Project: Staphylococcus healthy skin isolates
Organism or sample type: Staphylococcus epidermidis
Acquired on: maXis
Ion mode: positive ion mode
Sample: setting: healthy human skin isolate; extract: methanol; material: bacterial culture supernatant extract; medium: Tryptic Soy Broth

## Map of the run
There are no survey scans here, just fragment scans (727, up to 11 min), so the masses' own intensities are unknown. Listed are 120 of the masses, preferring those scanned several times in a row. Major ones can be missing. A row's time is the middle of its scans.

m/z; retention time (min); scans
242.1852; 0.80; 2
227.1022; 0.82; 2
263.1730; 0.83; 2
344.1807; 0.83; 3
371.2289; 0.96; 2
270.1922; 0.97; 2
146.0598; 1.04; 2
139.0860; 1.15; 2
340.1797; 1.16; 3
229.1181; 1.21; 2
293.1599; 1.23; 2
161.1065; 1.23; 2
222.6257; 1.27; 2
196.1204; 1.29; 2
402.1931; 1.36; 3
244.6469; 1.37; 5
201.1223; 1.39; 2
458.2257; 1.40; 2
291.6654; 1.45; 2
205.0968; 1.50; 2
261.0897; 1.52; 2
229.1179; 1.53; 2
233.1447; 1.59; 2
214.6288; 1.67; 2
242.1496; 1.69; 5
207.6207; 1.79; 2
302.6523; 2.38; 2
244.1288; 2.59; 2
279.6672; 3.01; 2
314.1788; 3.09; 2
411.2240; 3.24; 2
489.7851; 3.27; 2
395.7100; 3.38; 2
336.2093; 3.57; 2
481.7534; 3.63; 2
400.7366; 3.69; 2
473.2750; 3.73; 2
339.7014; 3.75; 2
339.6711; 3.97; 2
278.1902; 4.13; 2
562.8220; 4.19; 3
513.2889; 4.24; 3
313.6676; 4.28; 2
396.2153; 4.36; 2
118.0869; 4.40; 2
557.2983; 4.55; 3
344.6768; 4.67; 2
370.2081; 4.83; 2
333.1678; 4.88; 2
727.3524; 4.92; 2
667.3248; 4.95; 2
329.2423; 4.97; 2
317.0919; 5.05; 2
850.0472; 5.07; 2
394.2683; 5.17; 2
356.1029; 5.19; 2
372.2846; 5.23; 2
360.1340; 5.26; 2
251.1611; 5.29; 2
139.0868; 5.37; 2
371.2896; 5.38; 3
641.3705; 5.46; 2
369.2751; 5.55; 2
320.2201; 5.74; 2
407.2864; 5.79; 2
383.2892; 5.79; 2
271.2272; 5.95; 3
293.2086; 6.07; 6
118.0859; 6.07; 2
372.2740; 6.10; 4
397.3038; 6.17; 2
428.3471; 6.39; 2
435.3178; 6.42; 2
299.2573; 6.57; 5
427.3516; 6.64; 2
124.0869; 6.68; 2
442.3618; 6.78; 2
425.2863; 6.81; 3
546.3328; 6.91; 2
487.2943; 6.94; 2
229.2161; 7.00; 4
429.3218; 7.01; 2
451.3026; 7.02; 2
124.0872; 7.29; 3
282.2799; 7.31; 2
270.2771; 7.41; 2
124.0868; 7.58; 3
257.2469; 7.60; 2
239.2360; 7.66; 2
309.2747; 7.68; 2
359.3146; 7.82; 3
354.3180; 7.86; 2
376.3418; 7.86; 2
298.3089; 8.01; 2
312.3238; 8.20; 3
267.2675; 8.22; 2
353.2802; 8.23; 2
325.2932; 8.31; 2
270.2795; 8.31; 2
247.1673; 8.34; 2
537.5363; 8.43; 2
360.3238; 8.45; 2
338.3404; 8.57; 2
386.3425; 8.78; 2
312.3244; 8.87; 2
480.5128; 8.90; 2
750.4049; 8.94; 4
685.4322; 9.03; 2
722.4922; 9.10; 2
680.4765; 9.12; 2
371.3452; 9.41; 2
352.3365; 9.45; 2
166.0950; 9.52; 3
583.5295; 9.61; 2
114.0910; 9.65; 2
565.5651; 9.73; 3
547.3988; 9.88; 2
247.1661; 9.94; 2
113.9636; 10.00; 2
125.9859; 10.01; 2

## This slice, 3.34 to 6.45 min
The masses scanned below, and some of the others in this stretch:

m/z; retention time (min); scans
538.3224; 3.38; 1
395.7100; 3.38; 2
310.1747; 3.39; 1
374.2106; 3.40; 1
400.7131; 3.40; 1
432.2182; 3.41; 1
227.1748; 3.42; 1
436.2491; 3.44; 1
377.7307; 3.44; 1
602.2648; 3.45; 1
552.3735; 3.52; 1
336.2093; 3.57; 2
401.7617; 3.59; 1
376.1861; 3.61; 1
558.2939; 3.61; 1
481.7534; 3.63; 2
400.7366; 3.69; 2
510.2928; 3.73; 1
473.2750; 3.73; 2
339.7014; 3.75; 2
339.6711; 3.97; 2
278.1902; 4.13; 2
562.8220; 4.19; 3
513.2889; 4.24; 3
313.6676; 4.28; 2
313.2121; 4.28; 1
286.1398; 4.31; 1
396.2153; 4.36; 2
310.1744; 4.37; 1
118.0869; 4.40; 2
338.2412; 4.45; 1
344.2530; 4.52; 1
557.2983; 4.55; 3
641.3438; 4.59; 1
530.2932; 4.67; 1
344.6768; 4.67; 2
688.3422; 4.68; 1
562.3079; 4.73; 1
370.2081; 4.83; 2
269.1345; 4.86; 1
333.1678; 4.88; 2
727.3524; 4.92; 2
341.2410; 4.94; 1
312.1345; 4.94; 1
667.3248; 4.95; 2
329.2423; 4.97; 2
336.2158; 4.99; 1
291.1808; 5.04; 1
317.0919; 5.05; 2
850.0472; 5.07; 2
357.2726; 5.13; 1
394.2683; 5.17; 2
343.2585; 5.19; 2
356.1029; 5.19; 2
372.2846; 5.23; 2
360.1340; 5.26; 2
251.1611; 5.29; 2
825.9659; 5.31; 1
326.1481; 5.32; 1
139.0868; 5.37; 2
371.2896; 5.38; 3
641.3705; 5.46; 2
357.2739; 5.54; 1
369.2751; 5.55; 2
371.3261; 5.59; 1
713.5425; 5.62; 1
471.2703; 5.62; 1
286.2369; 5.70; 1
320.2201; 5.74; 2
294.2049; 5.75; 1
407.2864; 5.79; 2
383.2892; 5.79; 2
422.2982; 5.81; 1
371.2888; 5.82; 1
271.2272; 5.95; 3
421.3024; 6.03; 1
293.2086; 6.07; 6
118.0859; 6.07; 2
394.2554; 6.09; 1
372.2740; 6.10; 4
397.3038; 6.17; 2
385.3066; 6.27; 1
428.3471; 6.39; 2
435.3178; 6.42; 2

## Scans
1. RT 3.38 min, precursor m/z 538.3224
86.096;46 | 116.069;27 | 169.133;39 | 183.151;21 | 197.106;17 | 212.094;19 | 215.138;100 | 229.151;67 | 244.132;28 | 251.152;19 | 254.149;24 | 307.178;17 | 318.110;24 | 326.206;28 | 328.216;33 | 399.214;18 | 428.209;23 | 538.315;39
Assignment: Low-mass fragments fit 116.069 C5H10NO2+, 86.096 C5H12N+.

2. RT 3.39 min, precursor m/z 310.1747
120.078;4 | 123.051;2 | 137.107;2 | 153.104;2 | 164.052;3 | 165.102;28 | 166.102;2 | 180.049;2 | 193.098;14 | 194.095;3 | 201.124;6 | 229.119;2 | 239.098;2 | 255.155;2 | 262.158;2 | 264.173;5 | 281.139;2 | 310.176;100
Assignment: C15H24N3O4+; most likely C15H23N3O4 as [M+H]+. No structure assigned. A better scan would help confirm this.
Annotated peaks: 137.107 = C8H13N2+; 165.102 = C9H13N2O+; 193.098 = C10H13N2O2+; 194.095 = C14H12N+; 201.124 = C9H17N2O3+; 229.119 = C10H17N2O4+; 264.173 = C14H22N3O2+; 310.176 = C15H24N3O4+ precursor

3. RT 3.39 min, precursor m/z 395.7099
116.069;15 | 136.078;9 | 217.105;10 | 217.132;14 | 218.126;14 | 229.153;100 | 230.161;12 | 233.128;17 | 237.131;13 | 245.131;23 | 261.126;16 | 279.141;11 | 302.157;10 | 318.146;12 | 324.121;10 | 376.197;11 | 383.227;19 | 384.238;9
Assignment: Low-mass fragments fit 116.069 C5H10NO2+.

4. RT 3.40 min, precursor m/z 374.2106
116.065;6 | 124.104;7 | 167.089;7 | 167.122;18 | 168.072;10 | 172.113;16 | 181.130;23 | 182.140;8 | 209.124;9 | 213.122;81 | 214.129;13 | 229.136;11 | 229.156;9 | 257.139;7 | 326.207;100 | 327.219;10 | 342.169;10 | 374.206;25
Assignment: Losses from the precursor: CH4S to 326.207.

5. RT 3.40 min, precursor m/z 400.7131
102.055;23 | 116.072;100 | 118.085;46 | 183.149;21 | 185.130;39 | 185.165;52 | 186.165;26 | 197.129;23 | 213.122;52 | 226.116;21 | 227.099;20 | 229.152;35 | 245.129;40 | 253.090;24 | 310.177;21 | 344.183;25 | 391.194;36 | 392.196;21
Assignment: Low-mass fragments fit 118.085 C5H12NO2+, 116.072 C5H10NO2+, 102.055 C4H8NO2+.

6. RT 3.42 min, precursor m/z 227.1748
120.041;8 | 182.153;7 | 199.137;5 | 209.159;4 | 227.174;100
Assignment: Tentative composition C12H23N2O2+. A better scan would help confirm this.

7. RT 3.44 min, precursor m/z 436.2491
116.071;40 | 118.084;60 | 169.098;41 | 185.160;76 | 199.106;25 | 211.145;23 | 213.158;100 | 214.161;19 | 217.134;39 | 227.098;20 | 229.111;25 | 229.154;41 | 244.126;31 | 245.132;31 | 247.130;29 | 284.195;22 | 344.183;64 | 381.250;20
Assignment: Low-mass fragments fit 118.084 C5H12NO2+, 116.071 C5H10NO2+.

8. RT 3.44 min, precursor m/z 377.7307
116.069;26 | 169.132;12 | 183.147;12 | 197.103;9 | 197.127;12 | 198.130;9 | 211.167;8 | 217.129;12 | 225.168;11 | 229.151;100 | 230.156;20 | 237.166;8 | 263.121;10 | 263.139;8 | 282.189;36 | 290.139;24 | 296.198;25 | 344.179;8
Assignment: Low-mass fragments fit 116.069 C5H10NO2+.

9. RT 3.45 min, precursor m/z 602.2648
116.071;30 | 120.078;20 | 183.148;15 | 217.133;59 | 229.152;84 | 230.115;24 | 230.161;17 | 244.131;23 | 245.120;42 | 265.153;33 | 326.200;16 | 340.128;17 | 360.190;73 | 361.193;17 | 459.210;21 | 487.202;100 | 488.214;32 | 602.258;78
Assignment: C29H40N5O7S+; most likely C29H39N5O7S as [M+H]+. No structure assigned.
Chance of each structure for C29H39N5O7S [M+H]+: CSCCC(NC(=O)C1CCC(=O)N1)C(=O)N1CCCC1C(=O)NC(Cc1ccccc1)C(=O)N1CCCC1C(=O)O (in silico): 0.15; not listed: 0.85
Annotated peaks: 116.071 = C5H10NO2+; 217.133 = C13H17N2O+; 229.152 = C11H21N2O3+; 230.161 = C9H20N5O2+; 602.258 = C29H40N5O7S+ precursor

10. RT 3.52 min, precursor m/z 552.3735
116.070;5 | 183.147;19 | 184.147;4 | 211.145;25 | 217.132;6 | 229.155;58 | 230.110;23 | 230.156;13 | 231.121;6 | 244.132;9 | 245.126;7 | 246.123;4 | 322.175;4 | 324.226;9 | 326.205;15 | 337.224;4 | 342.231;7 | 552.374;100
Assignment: Tentative composition C28H50N5O6+.
Chance of each structure for C28H49N5O6 [M+H]+: CCC(C)C(N)C(=O)N1CCCC1C(=O)NC(C(=O)N1CCCC1C(=O)NC(C(=O)O)C(C)CC)C(C)CC (in silico): 0.15; not listed: 0.85
Annotated peaks: 116.070 = C5H10NO2+; 211.145 = C11H19N2O2+; 229.155 = C11H21N2O3+; 244.132 = C15H18NO2+; 246.123 = C13H16N3O2+; 337.224 = C17H29N4O3+; 342.231 = C12H32N5O6+; 552.374 = C28H50N5O6+ precursor

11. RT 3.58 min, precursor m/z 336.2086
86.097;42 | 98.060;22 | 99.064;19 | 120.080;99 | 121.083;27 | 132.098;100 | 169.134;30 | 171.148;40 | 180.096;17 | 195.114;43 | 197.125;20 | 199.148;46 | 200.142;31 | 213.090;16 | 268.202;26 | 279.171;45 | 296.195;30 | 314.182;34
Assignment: Low-mass fragments fit 86.097 C5H12N+.

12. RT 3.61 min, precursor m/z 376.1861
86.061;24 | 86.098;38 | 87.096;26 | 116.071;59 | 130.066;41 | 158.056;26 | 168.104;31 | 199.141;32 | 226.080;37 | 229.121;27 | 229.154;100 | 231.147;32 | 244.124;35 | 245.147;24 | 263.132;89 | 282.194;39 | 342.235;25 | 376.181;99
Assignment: Low-mass fragments fit 116.071 C5H10NO2+, 86.098 C5H12N+, 86.061 C4H8NO+.

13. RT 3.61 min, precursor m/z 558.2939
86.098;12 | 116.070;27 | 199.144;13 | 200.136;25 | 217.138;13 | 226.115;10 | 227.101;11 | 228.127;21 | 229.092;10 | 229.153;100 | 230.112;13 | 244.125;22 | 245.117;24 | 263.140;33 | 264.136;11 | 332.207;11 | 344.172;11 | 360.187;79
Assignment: Tentative composition C28H40N5O7+. A better scan would help confirm this.
Annotated peaks: 86.098 = C5H12N+; 116.070 = C5H10NO2+; 199.144 = C10H19N2O2+; 226.115 = C5H16N5O5+; 229.092 = C8H13N4O4+; 229.153 = C11H21N2O3+; 244.125 = C5H18N5O6+; 245.117 = C15H17O3+

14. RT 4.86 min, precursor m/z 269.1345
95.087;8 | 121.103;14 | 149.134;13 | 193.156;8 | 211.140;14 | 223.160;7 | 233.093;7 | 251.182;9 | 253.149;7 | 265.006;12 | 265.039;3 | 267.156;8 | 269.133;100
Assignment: Low-mass fragments fit 121.103 C9H13+, 95.087 C7H11+.

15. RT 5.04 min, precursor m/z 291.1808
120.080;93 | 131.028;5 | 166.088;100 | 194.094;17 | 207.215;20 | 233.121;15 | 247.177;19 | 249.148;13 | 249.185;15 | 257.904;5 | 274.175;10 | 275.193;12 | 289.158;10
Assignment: Tentative formulas, best first: C15H23N4O2+ 0.11.

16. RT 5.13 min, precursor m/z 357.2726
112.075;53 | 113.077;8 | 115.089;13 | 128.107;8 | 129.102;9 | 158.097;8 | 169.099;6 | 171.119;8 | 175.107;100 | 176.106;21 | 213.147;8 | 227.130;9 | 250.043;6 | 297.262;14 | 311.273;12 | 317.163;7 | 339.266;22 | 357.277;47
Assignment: C19H37N2O4+; most likely C19H36N2O4 as [M+H]+. No structure assigned. Likely class: Carboxylic acids and derivatives.
Chance of each structure for C19H36N2O4 [M+H]+: CCCCCCCCCCCC(=O)NC(CCCNC(C)=O)C(=O)O (in silico): 0.09; CCCCCCCCCCCC(=O)NCCCC(NC(C)=O)C(=O)O (in silico): 0.09; not listed: 0.82
Annotated peaks: 112.075 = C6H10NO+; 128.107 = C7H14NO+; 129.102 = C6H13N2O+; 158.097 = C11H12N+; 169.099 = C8H13N2O2+; 175.107 = C7H15N2O3+; 176.106 = C11H14NO+; 213.147 = C12H21O3+; 227.130 = C12H19O4+; 339.266 = C19H35N2O3+; 357.277 = C19H37N2O4+ precursor

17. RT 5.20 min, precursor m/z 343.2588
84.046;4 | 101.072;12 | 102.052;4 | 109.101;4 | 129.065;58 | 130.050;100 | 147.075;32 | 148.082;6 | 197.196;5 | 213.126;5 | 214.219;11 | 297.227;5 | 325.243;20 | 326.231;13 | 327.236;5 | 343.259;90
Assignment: C18H35N2O4+; most likely C18H34N2O4 as [M+H]+. No structure assigned. Likely class: Carboxylic acids and derivatives.
Annotated peaks: 84.046 = C4H6NO+; 101.072 = C4H9N2O+; 109.101 = C8H13+; 129.065 = C5H9N2O2+; 130.050 = C5H8NO3+; 147.075 = C5H11N2O3+; 326.231 = C18H32NO4+; 343.259 = C18H35N2O4+ precursor

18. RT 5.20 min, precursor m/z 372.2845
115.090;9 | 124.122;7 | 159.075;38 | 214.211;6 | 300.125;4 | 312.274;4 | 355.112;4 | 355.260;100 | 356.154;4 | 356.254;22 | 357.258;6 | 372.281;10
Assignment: C19H38N3O4+; most likely C19H37N3O4 as [M+H]+. No structure assigned.
Annotated peaks: 159.075 = C6H11N2O3+; 355.260 = C19H35N2O4+; 356.254 = C18H34N3O4+; 372.281 = C19H38N3O4+ precursor

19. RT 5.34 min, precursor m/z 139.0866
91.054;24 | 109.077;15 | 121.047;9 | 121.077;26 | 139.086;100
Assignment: C7H11N2O+; most likely C7H10N2O as [M+H]+. No structure assigned.
Chance of each structure for C7H10N2O [M+H]+: (5-cyclopropyl-1H-imidazol-2-yl)methanol, OCc1ncc(C2CC2)[nH]1: 0.27; 4-hydroxyheptanedinitrile, N#CCCC(O)CCC#N: 0.12; 3-(2-methyl-1H-imidazol-5-yl)prop-2-en-1-ol, Cc1ncc(C=CCO)[nH]1: 0.10; 2-(5-methylpyrimidin-2-yl)ethanol, Cc1cnc(CCO)nc1: 0.05; not listed: 0.46
Annotated peaks: 109.077 = C6H9N2+; 121.077 = C7H9N2+; 139.086 = C7H11N2O+ precursor

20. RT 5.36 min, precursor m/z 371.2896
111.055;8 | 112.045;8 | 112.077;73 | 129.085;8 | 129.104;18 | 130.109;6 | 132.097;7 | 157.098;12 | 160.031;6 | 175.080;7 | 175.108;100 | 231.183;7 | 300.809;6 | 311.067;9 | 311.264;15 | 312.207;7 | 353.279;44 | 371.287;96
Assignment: C20H39N2O4+; most likely C20H38N2O4 as [M+H]+. No structure assigned. Likely class: Carboxylic acids and derivatives.
Chance of each structure for C20H38N2O4 [M+H]+: CCCCCCCCCCCCC(=O)NC(CCCNC(C)=O)C(=O)O (in silico): 0.15; CCCCCCCCCCCCC(=O)NCCCC(NC(C)=O)C(=O)O (in silico): 0.07; not listed: 0.78
Annotated peaks: 111.055 = C5H7N2O+; 112.077 = C6H10NO+; 129.104 = C6H13N2O+; 157.098 = C7H13N2O2+; 175.108 = C7H15N2O3+; 353.279 = C20H37N2O3+; 371.287 = C20H39N2O4+ precursor

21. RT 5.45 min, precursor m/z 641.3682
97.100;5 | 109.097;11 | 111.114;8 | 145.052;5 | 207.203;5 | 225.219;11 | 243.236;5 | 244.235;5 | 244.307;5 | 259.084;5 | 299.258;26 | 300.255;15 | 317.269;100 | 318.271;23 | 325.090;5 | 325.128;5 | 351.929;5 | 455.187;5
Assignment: Tentative composition C30H57O14+.
Annotated peaks: 97.100 = C7H13+; 225.219 = C15H29O+; 299.258 = C18H35O3+; 317.269 = C18H37O4+; 325.090 = C15H17O8+; 325.128 = C16H21O7+

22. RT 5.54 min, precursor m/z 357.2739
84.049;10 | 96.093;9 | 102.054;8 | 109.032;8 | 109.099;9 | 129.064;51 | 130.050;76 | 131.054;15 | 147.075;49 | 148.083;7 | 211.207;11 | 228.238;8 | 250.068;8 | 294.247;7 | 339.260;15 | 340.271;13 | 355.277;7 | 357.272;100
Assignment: [M+H]+ of C19H36N2O4; probably Gln-C14:0, CCCCCCCCCCCCCC(=O)NC(CCC(N)=O)C(=O)O or a near isomer.
Chance of each structure for C19H36N2O4 [M+H]+: Gln-C14:0, CCCCCCCCCCCCCC(=O)NC(CCC(N)=O)C(=O)O: 0.43; 5-amino-5-oxo-4-(tetradecanoylamino)pentanoic acid, CCCCCCCCCCCCCC(=O)NC(CCC(=O)O)C(N)=O: 0.11; not listed: 0.46
Annotated peaks: 102.054 = C4H8NO2+; 129.064 = C5H9N2O2+; 130.050 = C5H8NO3+; 147.075 = C5H11N2O3+; 211.207 = C14H27O+; 357.272 = C19H37N2O4+ precursor

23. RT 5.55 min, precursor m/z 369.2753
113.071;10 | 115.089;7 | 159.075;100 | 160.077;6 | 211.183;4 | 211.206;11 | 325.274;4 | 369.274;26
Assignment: C20H37N2O4+; most likely C20H36N2O4 as [M+H]+. No structure assigned. Likely class: Carboxylic acids and derivatives.
Annotated peaks: 113.071 = C5H9N2O+; 159.075 = C6H11N2O3+; 211.206 = C14H27O+; 369.274 = C20H37N2O4+ precursor

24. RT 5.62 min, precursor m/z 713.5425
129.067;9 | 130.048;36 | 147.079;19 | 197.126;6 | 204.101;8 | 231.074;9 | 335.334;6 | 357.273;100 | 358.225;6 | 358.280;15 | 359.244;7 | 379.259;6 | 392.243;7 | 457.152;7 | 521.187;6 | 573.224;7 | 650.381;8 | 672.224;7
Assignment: Appears at about the same time as scan 22, and together they fit one molecule, C19H36N2O4, as [M+H]+ there and [2M+H]+ here. So this ion is probably C38H73N4O8+.
Annotated peaks: 129.067 = C5H9N2O2+; 147.079 = C10H11O+; 204.101 = C12H14NO2+; 335.334 = C23H43O+; 357.273 = C19H37N2O4+; 392.243 = C22H34NO5+

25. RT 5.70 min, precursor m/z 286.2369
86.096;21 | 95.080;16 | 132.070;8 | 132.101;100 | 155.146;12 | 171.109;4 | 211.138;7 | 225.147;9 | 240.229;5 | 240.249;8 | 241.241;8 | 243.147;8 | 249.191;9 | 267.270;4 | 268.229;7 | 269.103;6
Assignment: C16H32NO3+; most likely C16H31NO3 as [M+H]+. No structure assigned.
Chance of each structure for C16H31NO3 [M+H]+: 2-(decanoylamino)hexanoic acid, CCCCCCCCCC(=O)NC(CCCC)C(=O)O: 0.25; Leu-C10:0, CCCCCCCCCC(=O)NC(CC(C)C)C(=O)O: 0.11; 2-(decanoylamino)-3-methylpentanoic acid, CCCCCCCCCC(=O)NC(C(=O)O)C(C)CC (in silico): 0.03; not listed: 0.61
Annotated peaks: 86.096 = C5H12N+; 132.101 = C6H14NO2+; 268.229 = C16H30NO2+

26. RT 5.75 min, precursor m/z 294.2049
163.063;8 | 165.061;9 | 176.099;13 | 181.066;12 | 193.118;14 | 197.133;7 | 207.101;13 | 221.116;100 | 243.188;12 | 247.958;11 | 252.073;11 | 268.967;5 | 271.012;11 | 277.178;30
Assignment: Composition C17H28NO3+; not identified further.
Annotated peaks: 197.133 = C15H17+; 207.101 = C12H15O3+; 221.116 = C13H17O3+; 277.178 = C17H25O3+

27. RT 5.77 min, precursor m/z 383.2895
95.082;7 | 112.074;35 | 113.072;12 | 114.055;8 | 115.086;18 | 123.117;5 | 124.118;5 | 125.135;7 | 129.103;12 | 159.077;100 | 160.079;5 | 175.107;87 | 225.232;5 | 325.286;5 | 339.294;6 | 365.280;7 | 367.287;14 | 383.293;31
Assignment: C21H39N2O4+; most likely C21H38N2O4 as [M+H]+. No structure assigned.
Annotated peaks: 112.074 = C6H10NO+; 113.072 = C5H9N2O+; 114.055 = C5H8NO2+; 115.086 = C5H11N2O+; 123.117 = C9H15+; 129.103 = C6H13N2O+; 159.077 = C6H11N2O3+; 175.107 = C7H15N2O3+; 225.232 = C14H29N2+; 325.286 = C19H37N2O2+; 365.280 = C21H37N2O3+; 383.293 = C21H39N2O4+ precursor

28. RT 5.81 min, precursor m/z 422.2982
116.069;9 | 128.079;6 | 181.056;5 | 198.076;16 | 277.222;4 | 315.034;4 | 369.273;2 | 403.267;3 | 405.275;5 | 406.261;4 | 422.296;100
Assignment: C21H41N3NaO4+; most likely C21H41N3O4 as [M+Na]+. No structure assigned. Another ion of the same compound would help confirm this.
Annotated peaks: 116.069 = C5H10NO2+; 128.079 = C3H11N3NaO+; 181.056 = C6H10N2NaO3+; 277.222 = C15H30N2NaO+; 405.275 = C21H38N2NaO4+; 422.296 = C21H41N3NaO4+ precursor

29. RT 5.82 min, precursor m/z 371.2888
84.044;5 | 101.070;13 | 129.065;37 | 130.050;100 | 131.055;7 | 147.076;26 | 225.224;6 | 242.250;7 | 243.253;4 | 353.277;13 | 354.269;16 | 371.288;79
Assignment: C20H39N2O4+; most likely C20H38N2O4 as [M+H]+. No structure assigned. Likely class: Carboxylic acids and derivatives.
Chance of each structure for C20H38N2O4 [M+H]+: 5-amino-5-oxo-2-(pentadecanoylamino)pentanoic acid, CCCCCCCCCCCCCCC(=O)NC(CCC(N)=O)C(=O)O (in silico): 0.09; not listed: 0.91
Annotated peaks: 84.044 = C4H6NO+; 101.070 = C4H9N2O+; 129.065 = C5H9N2O2+; 130.050 = C5H8NO3+; 147.076 = C5H11N2O3+; 242.250 = C15H32NO+; 353.277 = C20H37N2O3+; 371.288 = C20H39N2O4+ precursor

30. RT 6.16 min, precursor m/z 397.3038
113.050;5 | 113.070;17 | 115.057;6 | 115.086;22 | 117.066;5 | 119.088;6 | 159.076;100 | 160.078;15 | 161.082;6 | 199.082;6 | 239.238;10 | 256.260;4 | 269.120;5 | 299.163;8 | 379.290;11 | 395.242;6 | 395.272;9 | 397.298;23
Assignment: Composition C22H41N2O4+; not identified further.
Annotated peaks: 113.070 = C5H9N2O+; 115.086 = C5H11N2O+; 117.066 = C4H9N2O2+; 159.076 = C6H11N2O3+; 239.238 = C16H31O+; 256.260 = C16H34NO+

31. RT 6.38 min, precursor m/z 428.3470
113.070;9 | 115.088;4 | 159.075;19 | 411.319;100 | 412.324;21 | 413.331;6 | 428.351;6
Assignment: C23H46N3O4+; most likely C23H45N3O4 as [M+H]+. No structure assigned.
Annotated peaks: 113.070 = C5H9N2O+; 115.088 = C5H11N2O+; 159.075 = C6H11N2O3+; 411.319 = C23H43N2O4+; 428.351 = C23H46N3O4+ precursor

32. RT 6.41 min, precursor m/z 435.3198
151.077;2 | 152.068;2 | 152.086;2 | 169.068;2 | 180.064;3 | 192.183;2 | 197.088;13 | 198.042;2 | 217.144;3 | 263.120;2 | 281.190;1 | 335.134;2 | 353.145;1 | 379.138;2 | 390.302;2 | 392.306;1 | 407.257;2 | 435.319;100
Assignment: C23H44N2NaO4+; most likely C23H44N2O4 as [M+Na]+. No structure assigned. Likely class: Carboxylic acids and derivatives. Another ion of the same compound would help confirm this.
Annotated peaks: 152.068 = C6H11NNaO2+; 197.088 = C7H14N2NaO3+; 217.144 = C11H21O4+; 390.302 = C22H41NNaO3+; 435.319 = C23H44N2NaO4+ precursor

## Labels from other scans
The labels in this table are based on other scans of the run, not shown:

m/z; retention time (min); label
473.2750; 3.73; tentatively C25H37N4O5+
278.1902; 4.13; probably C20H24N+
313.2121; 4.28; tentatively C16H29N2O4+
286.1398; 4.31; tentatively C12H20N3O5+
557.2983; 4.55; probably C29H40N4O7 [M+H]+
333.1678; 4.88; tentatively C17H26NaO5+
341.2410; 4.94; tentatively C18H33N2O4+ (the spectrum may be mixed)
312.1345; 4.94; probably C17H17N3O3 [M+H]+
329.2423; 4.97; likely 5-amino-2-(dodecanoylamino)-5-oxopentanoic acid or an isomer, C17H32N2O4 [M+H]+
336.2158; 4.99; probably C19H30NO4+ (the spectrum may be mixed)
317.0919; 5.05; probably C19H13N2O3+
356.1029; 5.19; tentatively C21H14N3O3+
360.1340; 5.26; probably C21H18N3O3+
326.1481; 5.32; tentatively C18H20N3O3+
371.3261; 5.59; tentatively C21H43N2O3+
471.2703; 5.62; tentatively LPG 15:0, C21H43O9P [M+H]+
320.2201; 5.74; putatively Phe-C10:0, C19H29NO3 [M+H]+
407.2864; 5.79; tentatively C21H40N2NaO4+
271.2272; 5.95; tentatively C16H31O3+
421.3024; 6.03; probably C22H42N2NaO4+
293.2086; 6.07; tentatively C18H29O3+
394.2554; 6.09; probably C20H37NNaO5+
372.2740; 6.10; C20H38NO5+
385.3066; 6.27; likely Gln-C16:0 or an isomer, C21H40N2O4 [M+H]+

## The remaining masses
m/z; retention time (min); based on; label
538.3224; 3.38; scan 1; unlabelled
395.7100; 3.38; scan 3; unlabelled
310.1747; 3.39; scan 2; probably C15H23N3O4 [M+H]+
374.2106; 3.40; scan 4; unlabelled
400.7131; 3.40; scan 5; unlabelled
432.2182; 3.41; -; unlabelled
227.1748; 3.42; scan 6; tentatively C12H23N2O2+
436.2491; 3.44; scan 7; unlabelled
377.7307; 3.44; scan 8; unlabelled
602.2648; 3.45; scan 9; probably C29H39N5O7S [M+H]+
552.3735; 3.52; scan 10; tentatively C28H50N5O6+
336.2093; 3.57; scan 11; unlabelled
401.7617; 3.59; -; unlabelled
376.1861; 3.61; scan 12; unlabelled
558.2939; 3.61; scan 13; tentatively C28H40N5O7+
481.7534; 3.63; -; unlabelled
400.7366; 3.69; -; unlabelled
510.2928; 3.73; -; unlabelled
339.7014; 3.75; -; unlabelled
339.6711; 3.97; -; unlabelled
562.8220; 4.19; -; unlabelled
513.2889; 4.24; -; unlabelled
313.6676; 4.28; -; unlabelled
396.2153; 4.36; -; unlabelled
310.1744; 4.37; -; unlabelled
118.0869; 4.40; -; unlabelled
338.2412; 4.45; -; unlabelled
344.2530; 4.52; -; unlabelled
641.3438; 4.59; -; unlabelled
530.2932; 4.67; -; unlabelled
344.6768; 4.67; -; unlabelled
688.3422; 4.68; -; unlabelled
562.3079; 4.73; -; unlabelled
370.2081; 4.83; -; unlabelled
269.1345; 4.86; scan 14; unlabelled
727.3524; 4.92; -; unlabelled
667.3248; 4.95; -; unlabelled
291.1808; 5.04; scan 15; unlabelled
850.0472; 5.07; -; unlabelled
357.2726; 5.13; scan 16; probably C19H36N2O4 [M+H]+
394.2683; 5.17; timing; probably [M+Na]+ of the molecule that gives 372.2846 (C19H37N3O4)
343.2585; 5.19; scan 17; probably C18H34N2O4 [M+H]+
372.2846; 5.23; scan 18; probably C19H37N3O4 [M+H]+
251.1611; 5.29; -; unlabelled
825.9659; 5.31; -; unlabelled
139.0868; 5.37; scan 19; probably C7H10N2O [M+H]+
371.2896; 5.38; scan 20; probably C20H38N2O4 [M+H]+
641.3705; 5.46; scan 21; tentatively C30H57O14+
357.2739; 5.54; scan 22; likely Gln-C14:0 or an isomer, C19H36N2O4 [M+H]+
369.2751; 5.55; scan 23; probably C20H36N2O4 [M+H]+
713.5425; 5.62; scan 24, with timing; probably [2M+H]+ of the molecule that gives 357.2739 (likely Gln-C14:0 or an isomer)
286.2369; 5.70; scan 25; probably C16H31NO3 [M+H]+
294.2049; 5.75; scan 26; C17H28NO3+
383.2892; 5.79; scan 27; probably C21H38N2O4 [M+H]+
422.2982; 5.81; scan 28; probably C21H41N3O4 [M+Na]+
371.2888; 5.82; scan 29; probably C20H38N2O4 [M+H]+
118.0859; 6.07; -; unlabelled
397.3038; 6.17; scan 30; C22H41N2O4+
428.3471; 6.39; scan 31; probably C23H45N3O4 [M+H]+
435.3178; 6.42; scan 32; probably C23H44N2O4 [M+Na]+

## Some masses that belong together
- At 5.23 min, 2 masses probably come from one molecule, C19H37N3O4: 372.2846 [M+H]+ and 394.2683 [M+Na]+.
- At 5.54 min, 2 masses probably come from one molecule, likely Gln-C14:0 or an isomer (C19H36N2O4): 357.2739 [M+H]+ and 713.5425 [2M+H]+.